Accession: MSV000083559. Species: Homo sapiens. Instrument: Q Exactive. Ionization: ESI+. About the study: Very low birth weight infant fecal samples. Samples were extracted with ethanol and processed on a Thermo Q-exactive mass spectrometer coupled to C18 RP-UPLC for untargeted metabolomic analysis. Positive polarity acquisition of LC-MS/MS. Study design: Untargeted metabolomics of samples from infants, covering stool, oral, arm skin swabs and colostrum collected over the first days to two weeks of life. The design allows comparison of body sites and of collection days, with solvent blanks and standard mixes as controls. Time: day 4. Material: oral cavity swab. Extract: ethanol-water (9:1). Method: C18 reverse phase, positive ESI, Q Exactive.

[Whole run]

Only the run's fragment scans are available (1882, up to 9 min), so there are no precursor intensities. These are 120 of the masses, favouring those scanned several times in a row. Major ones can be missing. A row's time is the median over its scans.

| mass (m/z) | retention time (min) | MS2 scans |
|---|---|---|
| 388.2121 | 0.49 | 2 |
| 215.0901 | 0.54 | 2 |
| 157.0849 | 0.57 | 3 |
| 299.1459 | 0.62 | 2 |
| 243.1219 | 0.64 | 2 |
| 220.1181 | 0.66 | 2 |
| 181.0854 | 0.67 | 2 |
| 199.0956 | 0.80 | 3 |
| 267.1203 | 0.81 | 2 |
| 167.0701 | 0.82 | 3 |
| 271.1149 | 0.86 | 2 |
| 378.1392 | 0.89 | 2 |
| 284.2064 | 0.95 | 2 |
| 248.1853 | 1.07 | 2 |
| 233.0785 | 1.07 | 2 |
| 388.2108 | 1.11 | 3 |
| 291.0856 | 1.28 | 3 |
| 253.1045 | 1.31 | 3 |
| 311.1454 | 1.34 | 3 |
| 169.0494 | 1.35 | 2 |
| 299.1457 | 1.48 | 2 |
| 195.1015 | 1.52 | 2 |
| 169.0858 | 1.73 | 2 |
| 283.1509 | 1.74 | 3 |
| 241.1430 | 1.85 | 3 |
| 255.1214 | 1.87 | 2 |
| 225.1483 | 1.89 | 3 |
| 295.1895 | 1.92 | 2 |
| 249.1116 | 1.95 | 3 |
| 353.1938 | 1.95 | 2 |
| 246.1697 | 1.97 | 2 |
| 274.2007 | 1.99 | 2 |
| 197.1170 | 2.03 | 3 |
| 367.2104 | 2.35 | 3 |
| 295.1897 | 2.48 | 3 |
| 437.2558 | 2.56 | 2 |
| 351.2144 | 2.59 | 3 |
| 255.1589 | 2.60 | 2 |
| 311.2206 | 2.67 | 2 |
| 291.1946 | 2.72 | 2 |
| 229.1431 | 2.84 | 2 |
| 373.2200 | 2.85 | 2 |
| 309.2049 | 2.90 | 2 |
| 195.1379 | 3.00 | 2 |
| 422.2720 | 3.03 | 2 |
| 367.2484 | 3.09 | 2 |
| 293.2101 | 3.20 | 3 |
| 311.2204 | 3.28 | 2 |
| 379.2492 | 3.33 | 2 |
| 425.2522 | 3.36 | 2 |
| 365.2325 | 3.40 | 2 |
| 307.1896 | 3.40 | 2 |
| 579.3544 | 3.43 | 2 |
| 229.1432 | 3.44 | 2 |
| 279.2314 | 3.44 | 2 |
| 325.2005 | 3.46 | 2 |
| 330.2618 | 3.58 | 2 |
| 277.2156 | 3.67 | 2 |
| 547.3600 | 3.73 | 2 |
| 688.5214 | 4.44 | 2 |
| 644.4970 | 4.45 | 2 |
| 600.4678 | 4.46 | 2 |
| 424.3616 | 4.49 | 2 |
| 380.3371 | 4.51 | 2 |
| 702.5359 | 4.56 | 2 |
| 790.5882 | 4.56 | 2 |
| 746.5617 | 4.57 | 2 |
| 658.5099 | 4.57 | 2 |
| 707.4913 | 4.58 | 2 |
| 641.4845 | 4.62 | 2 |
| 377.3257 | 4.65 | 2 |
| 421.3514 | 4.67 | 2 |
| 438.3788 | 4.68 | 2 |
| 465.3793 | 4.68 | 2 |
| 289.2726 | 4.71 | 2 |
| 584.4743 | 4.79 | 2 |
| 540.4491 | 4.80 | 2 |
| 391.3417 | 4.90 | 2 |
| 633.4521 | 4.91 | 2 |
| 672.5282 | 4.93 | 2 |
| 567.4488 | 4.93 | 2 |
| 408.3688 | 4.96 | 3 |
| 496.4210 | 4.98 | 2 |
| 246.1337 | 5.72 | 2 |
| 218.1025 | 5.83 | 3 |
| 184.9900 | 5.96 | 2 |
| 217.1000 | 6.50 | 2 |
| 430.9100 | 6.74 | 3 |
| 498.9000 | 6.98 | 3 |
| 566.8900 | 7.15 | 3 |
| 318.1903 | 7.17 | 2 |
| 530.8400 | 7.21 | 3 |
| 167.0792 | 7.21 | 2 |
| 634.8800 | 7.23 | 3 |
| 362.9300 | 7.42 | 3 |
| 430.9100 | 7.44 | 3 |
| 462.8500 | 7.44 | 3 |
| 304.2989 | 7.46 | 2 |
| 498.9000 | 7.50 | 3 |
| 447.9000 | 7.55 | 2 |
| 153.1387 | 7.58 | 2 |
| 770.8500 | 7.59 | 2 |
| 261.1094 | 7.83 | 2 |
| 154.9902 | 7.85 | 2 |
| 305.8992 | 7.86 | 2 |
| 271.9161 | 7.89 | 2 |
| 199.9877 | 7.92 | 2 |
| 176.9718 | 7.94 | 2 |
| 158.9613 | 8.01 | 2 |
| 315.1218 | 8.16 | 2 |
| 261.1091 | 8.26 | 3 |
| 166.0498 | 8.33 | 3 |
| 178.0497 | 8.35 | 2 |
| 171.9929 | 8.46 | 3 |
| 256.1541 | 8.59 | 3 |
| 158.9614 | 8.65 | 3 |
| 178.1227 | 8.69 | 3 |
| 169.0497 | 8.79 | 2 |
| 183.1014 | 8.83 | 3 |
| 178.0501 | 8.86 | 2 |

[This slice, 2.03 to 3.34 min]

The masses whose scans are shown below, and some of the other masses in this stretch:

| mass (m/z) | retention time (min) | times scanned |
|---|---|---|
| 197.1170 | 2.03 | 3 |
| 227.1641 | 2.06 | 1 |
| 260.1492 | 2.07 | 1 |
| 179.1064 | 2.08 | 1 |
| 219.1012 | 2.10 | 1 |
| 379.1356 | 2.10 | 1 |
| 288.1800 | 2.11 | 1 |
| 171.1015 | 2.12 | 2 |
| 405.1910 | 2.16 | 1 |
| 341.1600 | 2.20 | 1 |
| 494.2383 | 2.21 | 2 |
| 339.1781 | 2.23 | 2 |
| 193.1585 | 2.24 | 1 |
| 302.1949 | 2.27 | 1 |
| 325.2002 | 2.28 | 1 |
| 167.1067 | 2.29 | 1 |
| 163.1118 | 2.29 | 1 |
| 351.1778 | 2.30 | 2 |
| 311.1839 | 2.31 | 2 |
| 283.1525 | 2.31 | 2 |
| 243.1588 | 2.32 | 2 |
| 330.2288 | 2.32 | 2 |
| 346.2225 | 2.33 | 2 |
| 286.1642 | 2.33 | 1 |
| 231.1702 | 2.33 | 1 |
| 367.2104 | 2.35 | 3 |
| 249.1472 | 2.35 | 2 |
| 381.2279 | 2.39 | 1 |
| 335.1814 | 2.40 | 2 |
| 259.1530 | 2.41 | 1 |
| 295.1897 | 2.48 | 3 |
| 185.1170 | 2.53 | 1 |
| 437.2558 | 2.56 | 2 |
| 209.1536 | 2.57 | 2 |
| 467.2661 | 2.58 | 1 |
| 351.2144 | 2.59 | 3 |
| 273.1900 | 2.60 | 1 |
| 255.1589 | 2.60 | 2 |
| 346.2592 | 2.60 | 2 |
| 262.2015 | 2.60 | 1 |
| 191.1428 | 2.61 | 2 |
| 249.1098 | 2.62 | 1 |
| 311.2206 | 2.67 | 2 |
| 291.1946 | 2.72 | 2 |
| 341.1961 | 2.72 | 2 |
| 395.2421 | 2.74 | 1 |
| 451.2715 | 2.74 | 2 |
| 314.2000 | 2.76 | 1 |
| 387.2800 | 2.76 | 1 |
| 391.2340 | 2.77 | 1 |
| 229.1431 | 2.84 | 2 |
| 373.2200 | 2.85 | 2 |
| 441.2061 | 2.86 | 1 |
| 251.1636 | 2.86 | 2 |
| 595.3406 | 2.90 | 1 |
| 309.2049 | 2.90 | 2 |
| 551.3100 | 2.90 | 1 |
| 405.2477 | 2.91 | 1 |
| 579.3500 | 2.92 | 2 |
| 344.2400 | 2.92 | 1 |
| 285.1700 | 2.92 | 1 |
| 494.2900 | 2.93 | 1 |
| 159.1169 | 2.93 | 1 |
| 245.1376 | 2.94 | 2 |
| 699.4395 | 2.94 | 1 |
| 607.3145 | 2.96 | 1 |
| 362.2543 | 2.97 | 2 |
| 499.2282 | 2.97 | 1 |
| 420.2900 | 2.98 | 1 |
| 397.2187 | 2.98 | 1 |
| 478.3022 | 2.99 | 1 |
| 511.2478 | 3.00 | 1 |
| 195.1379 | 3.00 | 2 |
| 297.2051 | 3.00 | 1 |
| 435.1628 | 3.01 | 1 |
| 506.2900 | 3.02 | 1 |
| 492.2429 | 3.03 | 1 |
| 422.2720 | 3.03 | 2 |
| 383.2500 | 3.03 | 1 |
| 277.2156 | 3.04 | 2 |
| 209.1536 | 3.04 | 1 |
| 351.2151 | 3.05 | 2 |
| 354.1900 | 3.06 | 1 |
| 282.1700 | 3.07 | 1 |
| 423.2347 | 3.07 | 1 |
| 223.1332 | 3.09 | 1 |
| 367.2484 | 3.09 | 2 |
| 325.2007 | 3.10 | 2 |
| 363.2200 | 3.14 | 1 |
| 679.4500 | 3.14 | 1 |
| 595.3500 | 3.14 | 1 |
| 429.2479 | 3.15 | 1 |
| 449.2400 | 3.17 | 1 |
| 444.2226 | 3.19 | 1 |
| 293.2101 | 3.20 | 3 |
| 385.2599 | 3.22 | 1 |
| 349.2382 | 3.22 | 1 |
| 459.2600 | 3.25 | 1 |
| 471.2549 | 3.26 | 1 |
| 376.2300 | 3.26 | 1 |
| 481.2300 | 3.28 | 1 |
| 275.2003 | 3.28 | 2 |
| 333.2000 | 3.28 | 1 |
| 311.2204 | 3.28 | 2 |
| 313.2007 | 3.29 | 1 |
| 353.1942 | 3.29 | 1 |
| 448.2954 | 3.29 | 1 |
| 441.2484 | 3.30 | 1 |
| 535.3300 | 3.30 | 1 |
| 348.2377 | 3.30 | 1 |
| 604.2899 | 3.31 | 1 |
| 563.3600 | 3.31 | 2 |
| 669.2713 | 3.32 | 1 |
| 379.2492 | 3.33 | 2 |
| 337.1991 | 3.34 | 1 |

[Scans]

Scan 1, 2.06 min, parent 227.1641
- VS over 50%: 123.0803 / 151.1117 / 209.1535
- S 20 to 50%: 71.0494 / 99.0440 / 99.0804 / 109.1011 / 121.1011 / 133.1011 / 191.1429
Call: Likely formula C13H22O3 ([M+H]+, ion C13H23O3+). Estimated probability 0.88.
Possible structures for C13H22O3 [M+H]+ (probability):
6,6-dimethyl-2,5,10-undecanetrione, CC(=O)CCCC(C)(C)C(=O)CCC(C)=O: 0.12
something else: 0.88

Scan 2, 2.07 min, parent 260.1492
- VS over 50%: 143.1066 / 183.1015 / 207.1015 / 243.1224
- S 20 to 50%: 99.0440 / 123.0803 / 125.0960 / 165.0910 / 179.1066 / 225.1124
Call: Ion formula C12H22NO5+; adduct and structure open. Estimated probability 1.00.

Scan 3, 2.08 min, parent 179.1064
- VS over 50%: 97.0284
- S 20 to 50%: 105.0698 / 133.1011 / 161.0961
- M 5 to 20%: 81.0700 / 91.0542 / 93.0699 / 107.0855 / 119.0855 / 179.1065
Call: Fragments: 161.0961 C11H13O+, 97.0284 C5H5O2+. Ion formula C11H15O2+; adduct and structure open. Estimated probability 1.00.

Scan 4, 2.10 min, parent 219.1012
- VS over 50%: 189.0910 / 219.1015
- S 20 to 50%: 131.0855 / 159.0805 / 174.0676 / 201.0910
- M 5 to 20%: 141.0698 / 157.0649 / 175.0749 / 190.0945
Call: Assigned ions: 201.0910 C13H13O2+, 189.0910 C12H13O2+, 159.0805 C11H11O+, 131.0855 C10H11+. Ion formula C13H15O3+; adduct and structure open. Estimated probability 1.00.

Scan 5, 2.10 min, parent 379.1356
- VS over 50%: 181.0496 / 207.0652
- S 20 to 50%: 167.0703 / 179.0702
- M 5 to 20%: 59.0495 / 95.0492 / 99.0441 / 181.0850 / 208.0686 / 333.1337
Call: Ion formula probably C19H23O8+. Estimated probability 0.69.

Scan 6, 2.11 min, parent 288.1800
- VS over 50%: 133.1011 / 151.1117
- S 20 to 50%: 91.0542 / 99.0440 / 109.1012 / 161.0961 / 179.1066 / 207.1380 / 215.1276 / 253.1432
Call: Likely formula C14H22O5 ([M+NH4]+, ion C14H26NO5+). Estimated probability 0.95.

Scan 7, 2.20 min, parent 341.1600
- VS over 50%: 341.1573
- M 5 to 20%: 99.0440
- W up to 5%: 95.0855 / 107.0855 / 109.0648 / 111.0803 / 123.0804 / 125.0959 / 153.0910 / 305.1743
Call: Ion formula probably C17H25O7+. This ion alone may not settle the call. Estimated probability 0.70.

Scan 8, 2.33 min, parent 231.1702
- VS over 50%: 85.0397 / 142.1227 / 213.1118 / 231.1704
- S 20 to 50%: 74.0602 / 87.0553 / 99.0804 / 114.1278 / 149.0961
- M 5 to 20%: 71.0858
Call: Likely formula C11H22N2O3 ([M+H]+, ion C11H23N2O3+). Estimated probability 0.90.

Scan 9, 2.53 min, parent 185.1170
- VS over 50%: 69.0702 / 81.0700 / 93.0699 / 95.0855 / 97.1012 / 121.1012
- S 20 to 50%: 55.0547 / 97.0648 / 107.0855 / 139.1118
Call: Assigned product ions: 139.1118 C9H15O+, 97.1012 C7H13+, 95.0855 C7H11+, 93.0699 C7H9+, 81.0700 C6H9+, 69.0702 C5H9+. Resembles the [M+H]+ spectrum of Allyl hexanoate (C=CCOC(=O)CCCCC, m/z 157.1223); the precursor differs by +CO. Ion C10H17O3+, neutral C10H16O3. Treat the relationship as a lead only.

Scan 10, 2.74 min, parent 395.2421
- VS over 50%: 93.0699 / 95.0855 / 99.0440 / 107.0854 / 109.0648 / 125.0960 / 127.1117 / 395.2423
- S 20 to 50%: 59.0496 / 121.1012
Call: Ion formula probably C22H35O6+. Estimated probability 0.67.
Possible structures for C22H34O6 [M+H]+ (probability):
CC1(C)OC2(CCC(C)(C3CCC(C4(C)CCC(=O)O4)O3)O2)C2(C)CCC1O2: 0.23
something else: 0.77

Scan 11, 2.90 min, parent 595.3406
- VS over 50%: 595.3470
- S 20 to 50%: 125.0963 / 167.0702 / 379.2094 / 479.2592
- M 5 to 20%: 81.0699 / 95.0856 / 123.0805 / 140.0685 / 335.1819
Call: Small ions: 95.0856 C7H11+, 81.0699 C6H9+.

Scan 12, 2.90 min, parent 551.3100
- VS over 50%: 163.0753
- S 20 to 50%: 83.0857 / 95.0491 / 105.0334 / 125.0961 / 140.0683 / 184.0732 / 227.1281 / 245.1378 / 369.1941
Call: Tentative formulas, best first: C32H43N2O6+ 0.13. Small ions: 83.0857 C6H11+.

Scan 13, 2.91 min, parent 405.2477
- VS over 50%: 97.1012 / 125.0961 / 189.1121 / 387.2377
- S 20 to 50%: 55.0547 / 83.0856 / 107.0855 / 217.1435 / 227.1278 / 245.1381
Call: Assigned ions: 387.2377 C20H35O7+, 245.1381 C12H21O5+, 189.1121 C9H17O4+, 97.1012 C7H13+. Ion formula probably C20H37O8+.

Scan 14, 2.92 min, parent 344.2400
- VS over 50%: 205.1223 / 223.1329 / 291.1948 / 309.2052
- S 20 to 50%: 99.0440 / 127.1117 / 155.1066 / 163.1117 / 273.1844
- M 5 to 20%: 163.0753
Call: Likely formula C18H30O5 ([M+NH4]+, ion C18H34NO5+). A better scan would help confirm this. Estimated probability 0.74.

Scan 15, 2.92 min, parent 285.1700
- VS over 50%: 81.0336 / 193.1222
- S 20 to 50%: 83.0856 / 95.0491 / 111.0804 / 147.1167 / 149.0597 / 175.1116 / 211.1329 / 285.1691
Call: Peaks explained: 211.1329 C12H19O3+, 193.1222 C12H17O2+, 175.1116 C12H15O+, 95.0491 C6H7O+, 83.0856 C6H11+, 81.0336 C5H5O+. Likely formula C15H24O5 ([M+H]+, ion C15H25O5+). Estimated probability 0.89.
Possible structures for C15H24O5 [M+H]+ (probability):
CCC=CCC1C(=O)CCC1CC(=O)OCC(O)CO: 0.15
O=C(CCCCCCCc1ccco1)OCC(O)CO (in silico): 0.05
something else: 0.80

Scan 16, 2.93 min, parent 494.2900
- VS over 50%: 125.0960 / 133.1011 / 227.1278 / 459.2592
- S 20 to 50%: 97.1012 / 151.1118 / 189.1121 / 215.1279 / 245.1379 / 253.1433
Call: Tentative formulas, best first: C27H44NO5S+ 0.13. Small ions: 97.1012 C7H13+.

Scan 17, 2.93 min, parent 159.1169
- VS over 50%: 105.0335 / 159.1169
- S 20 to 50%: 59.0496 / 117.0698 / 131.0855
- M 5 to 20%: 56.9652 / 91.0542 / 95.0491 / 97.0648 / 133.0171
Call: Ion formula C12H15+; adduct and structure open. A better scan would help confirm this.

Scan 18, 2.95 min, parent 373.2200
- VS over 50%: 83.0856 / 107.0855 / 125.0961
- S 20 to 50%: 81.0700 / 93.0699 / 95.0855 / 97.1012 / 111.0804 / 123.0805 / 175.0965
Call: Fragments: 175.0965 C8H15O4+, 111.0804 C7H11O+, 107.0855 C8H11+, 97.1012 C7H13+, 95.0855 C7H11+, 83.0856 C6H11+. Likely formula C19H32O7 ([M+H]+, ion C19H33O7+). Estimated probability 0.80.

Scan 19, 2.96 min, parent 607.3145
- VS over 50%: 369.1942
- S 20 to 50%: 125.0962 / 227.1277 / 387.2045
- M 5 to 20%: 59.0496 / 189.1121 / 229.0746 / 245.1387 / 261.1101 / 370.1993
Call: Tentative formulas, best first: C29H53O9P2+ 0.22. Small ions: 59.0496 C3H7O+.

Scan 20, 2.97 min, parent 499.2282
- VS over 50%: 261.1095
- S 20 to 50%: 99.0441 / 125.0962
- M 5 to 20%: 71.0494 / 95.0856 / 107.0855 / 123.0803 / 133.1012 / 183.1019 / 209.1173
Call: Likely formula C13H18O4 ([2M+Na]+, ion C26H36NaO8+). Estimated probability 0.91. Class: Benzene and substituted derivatives. This ion alone may not settle the call.

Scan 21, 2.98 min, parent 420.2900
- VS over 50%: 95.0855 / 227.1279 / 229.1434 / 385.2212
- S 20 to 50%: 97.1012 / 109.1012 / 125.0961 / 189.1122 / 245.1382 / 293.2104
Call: Small ions: 109.1012 C8H13+, 97.1012 C7H13+, 95.0855 C7H11+.

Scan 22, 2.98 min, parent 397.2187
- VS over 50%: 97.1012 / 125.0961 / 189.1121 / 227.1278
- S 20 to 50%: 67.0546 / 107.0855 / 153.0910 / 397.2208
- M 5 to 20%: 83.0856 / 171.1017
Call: Tentative formulas, best first: C21H33O7+ 0.20. Small ions: 107.0855 C8H11+, 97.1012 C7H13+, 83.0856 C6H11+, 67.0546 C5H7+.

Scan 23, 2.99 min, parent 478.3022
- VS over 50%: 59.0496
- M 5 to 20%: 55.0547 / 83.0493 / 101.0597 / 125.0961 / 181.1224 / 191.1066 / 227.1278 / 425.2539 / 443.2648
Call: Assigned ions: 443.2648 C23H39O8+, 227.1278 C12H19O4+, 191.1066 C12H15O2+, 83.0493 C5H7O+, 59.0496 C3H7O+, 55.0547 C4H7+. Likely formula C23H40O9 ([M+NH4]+, ion C23H44NO9+). Estimated probability 0.86.

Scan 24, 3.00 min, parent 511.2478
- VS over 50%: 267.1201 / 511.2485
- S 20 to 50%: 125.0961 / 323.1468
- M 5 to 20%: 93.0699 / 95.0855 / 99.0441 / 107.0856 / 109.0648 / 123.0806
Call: Assigned ions: 267.1201 C12H20NaO5+, 107.0856 C8H11+. Ion formula probably C24H40NaO10+. Estimated probability 0.88.

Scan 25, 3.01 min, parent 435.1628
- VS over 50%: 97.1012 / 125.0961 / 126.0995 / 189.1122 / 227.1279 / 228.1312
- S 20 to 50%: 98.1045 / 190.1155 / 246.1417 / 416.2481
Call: Small ions: 97.1012 C7H13+.

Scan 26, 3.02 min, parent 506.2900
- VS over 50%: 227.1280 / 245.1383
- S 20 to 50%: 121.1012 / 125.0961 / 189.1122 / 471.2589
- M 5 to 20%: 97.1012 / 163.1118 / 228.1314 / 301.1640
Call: Ion formula probably C26H45NNaO5S+. This ion alone may not settle the call. Estimated probability 0.55.

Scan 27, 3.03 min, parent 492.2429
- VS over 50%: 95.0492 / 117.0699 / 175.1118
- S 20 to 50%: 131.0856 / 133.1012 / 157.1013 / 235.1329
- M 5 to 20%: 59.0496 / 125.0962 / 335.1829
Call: Likely formula C22H34O11 ([M+NH4]+, ion C22H38NO11+). Estimated probability 0.86.

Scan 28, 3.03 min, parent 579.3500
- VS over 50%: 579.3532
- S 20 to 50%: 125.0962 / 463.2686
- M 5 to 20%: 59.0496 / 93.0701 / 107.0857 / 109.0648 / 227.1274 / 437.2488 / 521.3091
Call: Tentative formulas, best first: C32H51O9+ 0.27; C30H52NaO9+ 0.14. Small ions: 107.0857 C8H11+, 93.0701 C7H9+, 59.0496 C3H7O+.

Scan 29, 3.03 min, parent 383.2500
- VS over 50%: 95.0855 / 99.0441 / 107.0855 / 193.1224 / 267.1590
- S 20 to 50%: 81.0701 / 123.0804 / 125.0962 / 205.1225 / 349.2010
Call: Small ions: 107.0855 C8H11+, 95.0855 C7H11+, 81.0701 C6H9+.

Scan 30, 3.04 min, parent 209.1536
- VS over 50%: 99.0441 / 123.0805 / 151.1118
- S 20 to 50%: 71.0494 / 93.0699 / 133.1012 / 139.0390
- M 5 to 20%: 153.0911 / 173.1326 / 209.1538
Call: Likely formula C13H20O2 ([M+H]+, ion C13H21O2+). Estimated probability 0.80.
Possible structures for C13H20O2 [M+H]+ (probability):
CC(=O)C=CC12OC1(C)CCCC2(C)C: 0.11
3,5,5-trimethyl-4-(3-oxobutyl)cyclohex-2-en-1-one, CC(=O)CCC1C(C)=CC(=O)CC1(C)C: 0.09
something else: 0.80

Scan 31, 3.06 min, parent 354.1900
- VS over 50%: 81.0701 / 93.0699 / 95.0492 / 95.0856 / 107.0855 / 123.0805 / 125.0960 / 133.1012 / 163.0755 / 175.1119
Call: Ion formula probably C16H29NNaO6+. This ion alone may not settle the call. Estimated probability 0.51.

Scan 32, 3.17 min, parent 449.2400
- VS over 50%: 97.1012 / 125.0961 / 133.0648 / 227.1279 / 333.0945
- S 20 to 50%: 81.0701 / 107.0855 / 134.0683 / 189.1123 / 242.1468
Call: Ion formula probably C22H33N4O6+. The call may need more than this one scan. Estimated probability 0.56.

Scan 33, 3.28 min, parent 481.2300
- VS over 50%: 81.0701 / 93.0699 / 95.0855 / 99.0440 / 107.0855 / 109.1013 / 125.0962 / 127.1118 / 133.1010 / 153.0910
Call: Tentative formulas, best first: C21H37O12+ 0.11. Small ions: 109.1013 C8H13+, 107.0855 C8H11+, 95.0855 C7H11+, 93.0699 C7H9+, 81.0701 C6H9+.

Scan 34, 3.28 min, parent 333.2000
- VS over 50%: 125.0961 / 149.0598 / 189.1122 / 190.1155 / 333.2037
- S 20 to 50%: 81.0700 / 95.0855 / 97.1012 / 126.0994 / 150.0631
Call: Tentative formulas, best first: C15H29N2O6+ 0.11. Small ions: 97.1012 C7H13+, 95.0855 C7H11+, 81.0700 C6H9+.

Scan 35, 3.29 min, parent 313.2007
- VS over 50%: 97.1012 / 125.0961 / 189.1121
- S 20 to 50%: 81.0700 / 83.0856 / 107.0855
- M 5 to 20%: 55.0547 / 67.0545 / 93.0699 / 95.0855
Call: Ion formula probably C17H29O5+. Estimated probability 0.88.

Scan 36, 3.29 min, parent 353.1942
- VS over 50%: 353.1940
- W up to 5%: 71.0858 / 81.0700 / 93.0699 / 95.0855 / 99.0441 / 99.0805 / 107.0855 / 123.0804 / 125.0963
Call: Likely formula C19H28O6 ([M+H]+, ion C19H29O6+). A better scan would help confirm this. Estimated probability 0.72.

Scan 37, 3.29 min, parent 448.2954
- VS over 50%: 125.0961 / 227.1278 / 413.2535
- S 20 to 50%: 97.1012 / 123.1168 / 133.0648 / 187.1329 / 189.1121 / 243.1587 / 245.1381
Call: Small ions: 123.1168 C9H15+, 97.1012 C7H13+.

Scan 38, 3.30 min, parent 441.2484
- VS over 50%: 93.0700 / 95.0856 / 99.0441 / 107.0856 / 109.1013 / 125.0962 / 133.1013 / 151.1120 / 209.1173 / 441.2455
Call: Ion formula probably C23H37O8+. Estimated probability 0.56.

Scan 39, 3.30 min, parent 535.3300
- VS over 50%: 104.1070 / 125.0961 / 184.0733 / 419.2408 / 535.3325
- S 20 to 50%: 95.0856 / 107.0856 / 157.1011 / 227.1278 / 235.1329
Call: Small ions: 157.1011 C12H13+, 107.0856 C8H11+, 104.1070 C5H14NO+, 95.0856 C7H11+. Often a marker: 104.1070 (choline); isomers are possible.

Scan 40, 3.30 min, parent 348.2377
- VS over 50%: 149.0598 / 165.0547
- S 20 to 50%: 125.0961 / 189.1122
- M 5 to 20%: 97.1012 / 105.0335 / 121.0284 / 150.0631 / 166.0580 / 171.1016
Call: Likely formula C17H30O6 ([M+NH4]+, ion C17H34NO6+). Estimated probability 0.87.

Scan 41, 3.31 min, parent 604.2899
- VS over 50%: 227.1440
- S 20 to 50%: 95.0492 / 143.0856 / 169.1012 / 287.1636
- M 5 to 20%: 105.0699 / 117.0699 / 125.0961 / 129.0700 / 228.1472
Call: Tentative formulas, best first: C35H42NO8+ 0.14. Small ions: 169.1012 C13H13+, 143.0856 C11H11+, 129.0700 C10H9+, 117.0699 C9H9+, 105.0699 C8H9+.

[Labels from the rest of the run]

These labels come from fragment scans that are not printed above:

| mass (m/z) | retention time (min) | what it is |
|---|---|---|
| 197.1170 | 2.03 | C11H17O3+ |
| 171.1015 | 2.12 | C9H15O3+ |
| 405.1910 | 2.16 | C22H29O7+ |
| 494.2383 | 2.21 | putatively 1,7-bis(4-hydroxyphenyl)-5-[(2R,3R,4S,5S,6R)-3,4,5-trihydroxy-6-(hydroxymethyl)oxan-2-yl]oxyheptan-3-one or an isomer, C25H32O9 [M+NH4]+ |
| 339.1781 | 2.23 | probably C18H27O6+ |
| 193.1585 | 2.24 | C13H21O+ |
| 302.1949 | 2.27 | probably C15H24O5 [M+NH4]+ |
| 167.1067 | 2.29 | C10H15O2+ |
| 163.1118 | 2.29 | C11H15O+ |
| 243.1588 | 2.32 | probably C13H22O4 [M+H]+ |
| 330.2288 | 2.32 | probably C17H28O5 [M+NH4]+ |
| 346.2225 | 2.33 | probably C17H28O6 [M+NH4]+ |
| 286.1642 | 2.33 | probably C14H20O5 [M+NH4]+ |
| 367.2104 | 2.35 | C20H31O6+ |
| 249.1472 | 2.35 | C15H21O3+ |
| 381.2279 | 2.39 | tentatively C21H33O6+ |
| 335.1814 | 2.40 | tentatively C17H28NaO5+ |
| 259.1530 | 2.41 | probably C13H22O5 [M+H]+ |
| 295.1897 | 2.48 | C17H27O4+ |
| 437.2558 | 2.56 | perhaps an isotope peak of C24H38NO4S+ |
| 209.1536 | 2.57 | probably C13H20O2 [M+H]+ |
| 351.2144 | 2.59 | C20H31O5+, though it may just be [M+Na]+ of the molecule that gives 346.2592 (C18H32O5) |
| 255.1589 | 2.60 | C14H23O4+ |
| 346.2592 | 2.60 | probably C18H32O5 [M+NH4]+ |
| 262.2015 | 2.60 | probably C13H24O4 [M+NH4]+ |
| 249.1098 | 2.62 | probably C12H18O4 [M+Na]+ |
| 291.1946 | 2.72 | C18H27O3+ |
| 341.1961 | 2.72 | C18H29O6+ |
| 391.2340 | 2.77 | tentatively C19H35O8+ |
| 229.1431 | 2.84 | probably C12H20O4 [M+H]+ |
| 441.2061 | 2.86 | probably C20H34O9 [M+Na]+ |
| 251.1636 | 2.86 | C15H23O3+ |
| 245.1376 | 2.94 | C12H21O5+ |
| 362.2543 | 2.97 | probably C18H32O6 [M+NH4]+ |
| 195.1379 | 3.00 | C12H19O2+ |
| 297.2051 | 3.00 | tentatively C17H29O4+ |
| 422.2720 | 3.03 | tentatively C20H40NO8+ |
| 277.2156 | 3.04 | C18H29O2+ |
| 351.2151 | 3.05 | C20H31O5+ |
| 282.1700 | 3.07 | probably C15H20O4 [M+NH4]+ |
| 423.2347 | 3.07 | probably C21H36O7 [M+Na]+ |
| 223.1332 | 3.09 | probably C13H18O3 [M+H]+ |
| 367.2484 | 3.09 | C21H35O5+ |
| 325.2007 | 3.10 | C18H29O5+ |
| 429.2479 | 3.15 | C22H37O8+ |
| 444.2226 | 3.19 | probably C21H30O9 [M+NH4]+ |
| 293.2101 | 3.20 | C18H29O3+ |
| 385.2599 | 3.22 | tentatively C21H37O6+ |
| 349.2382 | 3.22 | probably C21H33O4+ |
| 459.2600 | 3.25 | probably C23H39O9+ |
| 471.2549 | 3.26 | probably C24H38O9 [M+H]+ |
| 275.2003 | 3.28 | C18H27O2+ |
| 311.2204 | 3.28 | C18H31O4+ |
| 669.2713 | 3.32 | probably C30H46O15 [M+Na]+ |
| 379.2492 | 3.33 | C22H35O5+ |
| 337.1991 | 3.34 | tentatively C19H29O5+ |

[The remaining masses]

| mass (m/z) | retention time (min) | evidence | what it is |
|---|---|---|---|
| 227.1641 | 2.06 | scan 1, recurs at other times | probably C13H22O3 [M+H]+ (perhaps background, or a peak's tail) |
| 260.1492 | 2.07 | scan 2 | C12H22NO5+ |
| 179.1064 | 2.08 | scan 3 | C11H15O2+ |
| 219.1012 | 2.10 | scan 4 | C13H15O3+ |
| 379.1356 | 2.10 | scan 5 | tentatively C19H23O8+ |
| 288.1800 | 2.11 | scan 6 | probably C14H22O5 [M+NH4]+ |
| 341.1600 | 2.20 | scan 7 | tentatively C17H25O7+ |
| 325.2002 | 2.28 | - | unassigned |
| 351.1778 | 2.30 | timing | probably [M+Na]+ of the molecule that gives 346.2225 (C17H28O6) |
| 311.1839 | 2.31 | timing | probably [M+H-H2O]+ of the molecule that gives 346.2225 (C17H28O6) |
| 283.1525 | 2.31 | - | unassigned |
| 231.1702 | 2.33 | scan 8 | probably C11H22N2O3 [M+H]+ |
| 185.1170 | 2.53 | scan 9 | probably C10H16O3 [M+H]+ |
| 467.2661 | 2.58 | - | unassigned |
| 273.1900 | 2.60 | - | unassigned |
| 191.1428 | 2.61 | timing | probably [M+H-H2O]+ of the molecule that gives 209.1536 (C13H20O2) |
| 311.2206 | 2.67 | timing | probably [M+H-H2O]+ of the molecule that gives 346.2592 (C18H32O5) |
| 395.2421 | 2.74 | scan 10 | tentatively C22H35O6+ |
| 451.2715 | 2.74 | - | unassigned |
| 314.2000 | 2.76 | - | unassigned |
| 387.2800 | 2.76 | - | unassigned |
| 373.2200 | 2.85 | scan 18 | probably C19H32O7 [M+H]+ |
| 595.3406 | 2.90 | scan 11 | unassigned |
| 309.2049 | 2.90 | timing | probably [M+H-H2O]+ of the molecule that gives 344.2400 (C18H30O5) |
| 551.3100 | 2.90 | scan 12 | unassigned |
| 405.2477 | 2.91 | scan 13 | tentatively C20H37O8+ |
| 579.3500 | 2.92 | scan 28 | unassigned |
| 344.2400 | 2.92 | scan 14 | probably C18H30O5 [M+NH4]+ |
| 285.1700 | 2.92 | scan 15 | probably C15H24O5 [M+H]+ |
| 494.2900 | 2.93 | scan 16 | unassigned |
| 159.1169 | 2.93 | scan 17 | probably C12H15+ |
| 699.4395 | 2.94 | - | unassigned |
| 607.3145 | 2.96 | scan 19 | unassigned |
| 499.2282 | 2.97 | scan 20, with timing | probably C13H18O4 [2M+Na]+, though it may just be [M+K]+ of the molecule that gives 478.3022 (C23H40O9) |
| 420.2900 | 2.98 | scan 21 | unassigned |
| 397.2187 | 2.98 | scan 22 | unassigned |
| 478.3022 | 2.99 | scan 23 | probably C23H40O9 [M+NH4]+ |
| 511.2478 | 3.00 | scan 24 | tentatively C24H40NaO10+ |
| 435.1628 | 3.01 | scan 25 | unassigned |
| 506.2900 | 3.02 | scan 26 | tentatively C26H45NNaO5S+ |
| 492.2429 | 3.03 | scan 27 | probably C22H34O11 [M+NH4]+ |
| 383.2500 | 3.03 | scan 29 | unassigned |
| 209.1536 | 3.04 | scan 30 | probably C13H20O2 [M+H]+ |
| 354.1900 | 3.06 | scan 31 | tentatively C16H29NNaO6+ |
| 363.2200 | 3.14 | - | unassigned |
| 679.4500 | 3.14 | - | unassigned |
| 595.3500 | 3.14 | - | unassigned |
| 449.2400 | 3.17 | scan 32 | tentatively C22H33N4O6+ |
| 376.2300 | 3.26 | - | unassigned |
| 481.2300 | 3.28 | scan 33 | unassigned |
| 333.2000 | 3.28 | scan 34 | unassigned |
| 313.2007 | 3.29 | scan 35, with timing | probably [M+H-H2O]+ of the molecule that gives 348.2377 (C17H30O6) |
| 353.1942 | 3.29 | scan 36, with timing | probably C19H28O6 [M+H]+, though it may just be [M+Na]+ of the molecule that gives 348.2377 (C17H30O6) |
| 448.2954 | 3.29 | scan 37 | unassigned |
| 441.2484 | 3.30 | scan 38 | tentatively C23H37O8+ |
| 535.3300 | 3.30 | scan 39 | unassigned |
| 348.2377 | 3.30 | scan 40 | probably C17H30O6 [M+NH4]+ |
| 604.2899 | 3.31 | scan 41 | unassigned |
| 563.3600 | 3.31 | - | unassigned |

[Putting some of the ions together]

- At 2.33 min, 3 masses probably come from one molecule, C17H28O6: 346.2225 [M+NH4]+, 351.1778 [M+Na]+ and 311.1839 [M+H-H2O]+.
- At 2.57 min, 2 masses probably come from one molecule, C13H20O2: 209.1536 [M+H]+ and 191.1428 [M+H-H2O]+.
- At 2.60 min, 2 masses probably come from one molecule, C18H32O5: 346.2592 [M+NH4]+ and 311.2206 [M+H-H2O]+.
- At 2.92 min, 2 masses probably come from one molecule, C18H30O5: 344.2400 [M+NH4]+ and 309.2049 [M+H-H2O]+.
- At 3.30 min, 2 masses probably come from one molecule, C17H30O6: 348.2377 [M+NH4]+ and 313.2007 [M+H-H2O]+.